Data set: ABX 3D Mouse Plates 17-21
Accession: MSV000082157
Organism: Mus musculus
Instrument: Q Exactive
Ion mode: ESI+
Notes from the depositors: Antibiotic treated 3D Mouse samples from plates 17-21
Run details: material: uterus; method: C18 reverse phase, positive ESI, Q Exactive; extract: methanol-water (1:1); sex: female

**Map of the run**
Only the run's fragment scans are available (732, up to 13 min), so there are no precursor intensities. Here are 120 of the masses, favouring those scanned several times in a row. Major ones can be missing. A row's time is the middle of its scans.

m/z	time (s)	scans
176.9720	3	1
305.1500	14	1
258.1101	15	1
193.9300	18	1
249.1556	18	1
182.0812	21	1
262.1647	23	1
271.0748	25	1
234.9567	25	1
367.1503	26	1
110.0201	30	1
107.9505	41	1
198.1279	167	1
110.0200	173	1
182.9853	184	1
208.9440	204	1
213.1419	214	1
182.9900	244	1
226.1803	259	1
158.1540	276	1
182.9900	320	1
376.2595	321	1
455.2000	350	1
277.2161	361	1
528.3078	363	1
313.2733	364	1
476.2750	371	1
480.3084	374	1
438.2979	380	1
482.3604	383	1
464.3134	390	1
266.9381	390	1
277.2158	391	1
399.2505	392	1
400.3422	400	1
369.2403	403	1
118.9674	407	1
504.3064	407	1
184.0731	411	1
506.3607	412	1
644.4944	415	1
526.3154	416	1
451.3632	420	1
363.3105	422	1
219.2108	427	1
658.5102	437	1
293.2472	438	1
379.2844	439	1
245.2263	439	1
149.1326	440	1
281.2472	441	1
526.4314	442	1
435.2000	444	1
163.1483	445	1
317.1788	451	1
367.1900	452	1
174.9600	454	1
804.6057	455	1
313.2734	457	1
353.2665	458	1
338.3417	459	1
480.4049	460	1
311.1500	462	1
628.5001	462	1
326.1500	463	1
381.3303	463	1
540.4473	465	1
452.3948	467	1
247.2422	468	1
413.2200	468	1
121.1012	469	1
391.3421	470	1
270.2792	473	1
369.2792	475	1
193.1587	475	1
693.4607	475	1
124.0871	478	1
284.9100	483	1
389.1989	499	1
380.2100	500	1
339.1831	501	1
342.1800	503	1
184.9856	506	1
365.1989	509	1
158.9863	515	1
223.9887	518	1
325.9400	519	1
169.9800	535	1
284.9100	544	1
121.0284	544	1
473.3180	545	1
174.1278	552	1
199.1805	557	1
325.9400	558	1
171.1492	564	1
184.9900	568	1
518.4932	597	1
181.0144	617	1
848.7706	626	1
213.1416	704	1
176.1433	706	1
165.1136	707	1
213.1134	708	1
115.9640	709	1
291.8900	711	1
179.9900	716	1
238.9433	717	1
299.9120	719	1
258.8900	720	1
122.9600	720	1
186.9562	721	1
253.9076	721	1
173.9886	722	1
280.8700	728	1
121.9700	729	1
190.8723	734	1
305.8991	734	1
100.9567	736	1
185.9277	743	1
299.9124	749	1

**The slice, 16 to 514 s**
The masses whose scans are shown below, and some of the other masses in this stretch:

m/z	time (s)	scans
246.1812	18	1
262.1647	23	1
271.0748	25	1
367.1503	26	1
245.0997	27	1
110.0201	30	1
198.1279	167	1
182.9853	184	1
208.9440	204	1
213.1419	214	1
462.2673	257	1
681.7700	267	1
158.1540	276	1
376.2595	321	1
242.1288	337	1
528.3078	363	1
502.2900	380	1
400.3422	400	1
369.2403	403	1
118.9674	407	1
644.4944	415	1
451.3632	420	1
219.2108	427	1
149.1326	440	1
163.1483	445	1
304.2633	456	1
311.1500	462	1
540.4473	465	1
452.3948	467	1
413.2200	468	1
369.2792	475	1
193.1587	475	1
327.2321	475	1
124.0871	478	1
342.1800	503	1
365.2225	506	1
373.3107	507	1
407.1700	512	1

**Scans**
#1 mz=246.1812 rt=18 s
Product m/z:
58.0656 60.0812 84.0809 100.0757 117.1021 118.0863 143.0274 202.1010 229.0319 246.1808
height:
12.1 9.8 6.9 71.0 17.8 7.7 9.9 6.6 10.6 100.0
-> The ion is C11H24N3O3+. Confidence 1.00.
Candidates for C11H24N3O3 [M]+, with the chance of each:
  0.22 C[N+](C)(C)CC(=O)NCCCCC(N)C(=O)O
  0.12 C[N+](C)(C)CC(=O)NC(CCCCN)C(=O)O (in silico)
  0.66 something else
Peaks:
  58.0656 C3H8N+
  60.0812 C3H10N+
  84.0809 C5H10N+
  100.0757 C5H10NO+
  117.1021 C5H13N2O+
  118.0863 C5H12NO2+
  246.1808 C11H24N3O3+ (precursor)

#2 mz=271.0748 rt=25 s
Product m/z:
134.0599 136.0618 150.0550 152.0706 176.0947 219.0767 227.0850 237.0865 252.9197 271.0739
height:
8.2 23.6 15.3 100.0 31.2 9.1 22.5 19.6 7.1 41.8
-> Tentative composition C11H15N2O4S+. Confidence 0.75.
Candidates for C11H14N2O4S [M+H]+, with the chance of each:
  0.38 Cc1ncc(CO)c(C2NC(C(=O)O)CS2)c1O
  0.62 something else
Peaks:
  134.0599 C8H8NO+
  150.0550 C8H8NO2+
  152.0706 C8H10NO2+
  176.0947 C10H12N2O+•
  219.0767 C11H11N2O3+
  227.0850 C10H15N2O2S+ loss of CO2
  237.0865 C11H13N2O4+ loss of H2S
  271.0739 C11H15N2O4S+ (precursor)

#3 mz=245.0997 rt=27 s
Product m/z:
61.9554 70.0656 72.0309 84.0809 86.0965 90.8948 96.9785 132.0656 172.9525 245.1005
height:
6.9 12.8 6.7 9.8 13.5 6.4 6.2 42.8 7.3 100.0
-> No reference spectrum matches. No confident formula. Fragments with one fitting formula: 86.0965 C5H12N+, 84.0809 C5H10N+, 70.0656 C4H8N+. Often a marker: 86.0965 (leucine or isoleucine immonium), 84.0809 (lysine or pipecolate immonium), 70.0656 (proline immonium); isomers are possible.

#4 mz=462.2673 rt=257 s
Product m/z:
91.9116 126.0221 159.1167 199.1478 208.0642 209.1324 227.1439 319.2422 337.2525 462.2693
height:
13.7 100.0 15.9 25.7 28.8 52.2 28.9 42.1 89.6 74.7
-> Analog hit: Taurodeoxycholic acid | CC(CCC(=O)NCCS(=O)(=O)O)C1CCC2C3CCC4CC(O)CCC4(C)C3CC(O)C12C | [M+H-2H2O]+ | delta -2.0157 | -H2. (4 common, 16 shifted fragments) That gives C26H40NO4S+. The scaffold is a hypothesis.
Peaks:
  126.0221 C2H8NO3S+
  159.1167 C12H15+
  199.1478 C15H19+
  208.0642 C7H14NO4S+
  209.1324 C16H17+
  227.1439 C16H19O+
  319.2422 C24H31+
  337.2525 C24H33O+
  462.2693 C26H40NO4S+ (precursor)

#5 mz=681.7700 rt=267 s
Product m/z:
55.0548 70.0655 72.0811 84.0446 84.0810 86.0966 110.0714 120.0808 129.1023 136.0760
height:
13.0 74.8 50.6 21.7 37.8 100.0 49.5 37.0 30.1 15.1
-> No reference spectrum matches. No confident formula. Fragments with one fitting formula: 136.0760 C8H10NO+, 129.1023 C6H13N2O+, 120.0808 C8H10N+, 110.0714 C5H8N3+, 86.0966 C5H12N+, 84.0810 C5H10N+, 84.0446 C4H6NO+, 72.0811 C4H10N+, 70.0655 C4H8N+. Often a marker: 136.0760 (tyrosine immonium), 120.0808 (phenylalanine immonium), 110.0714 (histidine immonium); isomers are possible.

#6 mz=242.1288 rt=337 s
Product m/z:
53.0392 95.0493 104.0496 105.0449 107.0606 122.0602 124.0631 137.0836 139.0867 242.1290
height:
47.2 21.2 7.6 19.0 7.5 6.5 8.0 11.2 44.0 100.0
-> Likely formula C14H15N3O ([M+H]+, ion C14H16N3O+). Confidence 0.97.
Candidates for C14H15N3O [M+H]+, with the chance of each:
  0.46 2-methoxy-5-methyl-4-phenyldiazenylaniline, COc1cc(N=Nc2ccccc2)c(C)cc1N
  0.09 5-methoxy-2-methyl-4-phenyldiazenylaniline, COc1cc(N)c(C)cc1N=Nc1ccccc1
  0.04 5-methoxy-2-methyl-3-phenyldiazenylaniline, COc1cc(N)c(C)c(N=Nc2ccccc2)c1
  0.41 something else
Peaks:
  53.0392 C4H5+
  95.0493 C6H7O+
  104.0496 C7H6N+
  105.0449 C6H5N2+
  107.0606 C6H7N2+
  122.0602 C7H8NO+
  124.0631 C6H8N2O+•
  137.0836 C8H11NO+•
  139.0867 C7H11N2O+
  242.1290 C14H16N3O+ (precursor)

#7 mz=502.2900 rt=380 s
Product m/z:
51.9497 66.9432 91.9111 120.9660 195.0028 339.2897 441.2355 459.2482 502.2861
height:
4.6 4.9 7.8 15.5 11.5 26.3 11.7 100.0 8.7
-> [M+Na]+ of LPE 18:1, C23H46NO7P; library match, given at the level the spectrum supports. The chain is known only by its carbons and double bonds.
Peaks:
  195.0028 C3H9NaO6P+
  339.2897 C21H39O3+
  459.2482 C21H41NaO7P+ loss of C2H5N
  502.2861 C23H46NNaO7P+ (precursor)

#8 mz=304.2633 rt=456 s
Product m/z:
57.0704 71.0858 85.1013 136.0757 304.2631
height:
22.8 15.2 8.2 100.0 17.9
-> The ion is C20H34NO+. Confidence 0.99.
Candidates for C20H33NO [M+H]+, with the chance of each:
  0.10 N-(4-dodecylphenyl)acetamide, CCCCCCCCCCCCc1ccc(NC(C)=O)cc1
  0.90 something else
Peaks:
  57.0704 C4H9+
  71.0858 C5H11+
  85.1013 C6H13+
  136.0757 C8H10NO+
  304.2631 C20H34NO+ (precursor)

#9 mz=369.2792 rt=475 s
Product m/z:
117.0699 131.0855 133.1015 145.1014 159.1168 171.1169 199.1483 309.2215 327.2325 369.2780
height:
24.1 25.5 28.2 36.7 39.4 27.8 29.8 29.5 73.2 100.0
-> The ion is C25H37O2+. Confidence 0.92.
Peaks:
  117.0699 C9H9+
  131.0855 C10H11+
  133.1015 C10H13+
  145.1014 C11H13+
  159.1168 C12H15+
  171.1169 C13H15+
  199.1483 C15H19+
  309.2215 C22H29O+ loss of C3H8O
  327.2325 C22H31O2+ loss of C3H6
  369.2780 C25H37O2+ (precursor)

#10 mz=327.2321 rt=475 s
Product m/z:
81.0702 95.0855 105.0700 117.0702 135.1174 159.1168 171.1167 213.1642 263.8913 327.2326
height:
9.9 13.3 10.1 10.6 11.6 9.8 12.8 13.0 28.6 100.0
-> Tentative composition C22H31O2+. Confidence 0.83.
Candidates for C22H30O2 [M+H]+, with the chance of each:
  0.10 CCC=CCCC=CC=CCC=CCC=CC=CC1CCC(=O)O1
  0.05 CC(=O)OCC1(C)CCCC2(C)C3CCc4c(C)ccc(c43)CC12
  0.85 something else
Peaks:
  81.0702 C6H9+
  95.0855 C7H11+
  105.0700 C8H9+
  117.0702 C9H9+
  135.1174 C10H15+
  159.1168 C12H15+
  171.1167 C13H15+
  213.1642 C16H21+
  327.2326 C22H31O2+ (precursor)

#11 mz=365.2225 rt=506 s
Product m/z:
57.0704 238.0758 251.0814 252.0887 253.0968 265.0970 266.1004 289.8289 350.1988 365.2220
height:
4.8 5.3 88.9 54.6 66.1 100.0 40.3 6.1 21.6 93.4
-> Likely formula C23H28N2O2 ([M+H]+, ion C23H29N2O2+). Confidence 0.99.
Candidates for C23H28N2O2 [M+H]+, with the chance of each:
  0.47 1-(methylamino)-4-(octylamino)anthracene-9,10-dione, CCCCCCCCNc1ccc(NC)c2c1C(=O)c1ccccc1C2=O
  0.18 1-(2-ethylhexylamino)-4-(methylamino)anthracene-9,10-dione, CCCCC(CC)CNc1ccc(NC)c2c1C(=O)c1ccccc1C2=O
  0.35 something else
Peaks:
  57.0704 C4H9+
  251.0814 C15H11N2O2+
  252.0887 C15H12N2O2+•
  253.0968 C15H13N2O2+
  265.0970 C16H13N2O2+
  350.1988 C22H26N2O2+•
  365.2220 C23H29N2O2+ (precursor)

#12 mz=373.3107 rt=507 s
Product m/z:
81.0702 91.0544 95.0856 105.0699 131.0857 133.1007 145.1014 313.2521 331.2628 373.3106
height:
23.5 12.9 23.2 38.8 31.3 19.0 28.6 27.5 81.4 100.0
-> Tentative composition C25H41O2+. Confidence 0.56.
Peaks:
  81.0702 C6H9+
  91.0544 C7H7+
  95.0856 C7H11+
  105.0699 C8H9+
  131.0857 C10H11+
  133.1007 C10H13+
  145.1014 C11H13+
  313.2521 C22H33O+ loss of C3H8O
  331.2628 C22H35O2+ loss of C3H6
  373.3106 C25H41O2+ (precursor)

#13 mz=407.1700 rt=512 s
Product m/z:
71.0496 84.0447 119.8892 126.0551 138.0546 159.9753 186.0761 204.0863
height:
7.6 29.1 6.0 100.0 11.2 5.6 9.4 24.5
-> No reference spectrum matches. No confident formula. Fragments with one fitting formula: 138.0546 C7H8NO2+, 126.0551 C6H8NO2+, 84.0447 C4H6NO+, 71.0496 C4H7O+. Often a marker: 84.0447 (glutamate or glutamine fragment); isomers are possible.

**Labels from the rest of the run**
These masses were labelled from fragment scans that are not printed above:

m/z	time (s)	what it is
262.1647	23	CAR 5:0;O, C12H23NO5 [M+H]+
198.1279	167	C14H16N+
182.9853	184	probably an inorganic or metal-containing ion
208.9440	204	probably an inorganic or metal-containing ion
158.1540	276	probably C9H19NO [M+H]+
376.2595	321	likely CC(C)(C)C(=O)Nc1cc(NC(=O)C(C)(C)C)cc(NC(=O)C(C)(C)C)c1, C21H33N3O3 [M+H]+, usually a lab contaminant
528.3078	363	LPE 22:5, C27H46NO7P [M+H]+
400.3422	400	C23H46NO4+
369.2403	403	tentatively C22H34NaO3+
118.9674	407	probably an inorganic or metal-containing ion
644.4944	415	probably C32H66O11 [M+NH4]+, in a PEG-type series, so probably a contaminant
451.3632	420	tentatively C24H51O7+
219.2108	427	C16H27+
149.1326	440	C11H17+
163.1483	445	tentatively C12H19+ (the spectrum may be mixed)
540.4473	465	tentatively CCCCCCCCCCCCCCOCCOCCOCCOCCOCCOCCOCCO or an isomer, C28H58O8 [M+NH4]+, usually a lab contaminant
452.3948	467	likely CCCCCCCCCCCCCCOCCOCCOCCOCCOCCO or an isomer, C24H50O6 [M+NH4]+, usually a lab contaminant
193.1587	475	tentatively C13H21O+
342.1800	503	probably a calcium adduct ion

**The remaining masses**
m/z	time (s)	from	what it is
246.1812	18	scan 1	C11H24N3O3+
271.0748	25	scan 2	tentatively C11H15N2O4S+
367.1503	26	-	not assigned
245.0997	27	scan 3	not assigned
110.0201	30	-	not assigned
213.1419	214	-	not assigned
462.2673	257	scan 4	C26H40NO4S+
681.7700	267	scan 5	not assigned
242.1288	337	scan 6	probably C14H15N3O [M+H]+
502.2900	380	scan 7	putatively LPE 18:1, C23H46NO7P [M+Na]+
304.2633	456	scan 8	C20H34NO+
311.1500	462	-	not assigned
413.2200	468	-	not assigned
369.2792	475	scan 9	C25H37O2+
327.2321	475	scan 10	tentatively C22H31O2+
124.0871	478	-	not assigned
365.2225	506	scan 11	probably C23H28N2O2 [M+H]+
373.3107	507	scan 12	tentatively C25H41O2+
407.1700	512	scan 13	not assigned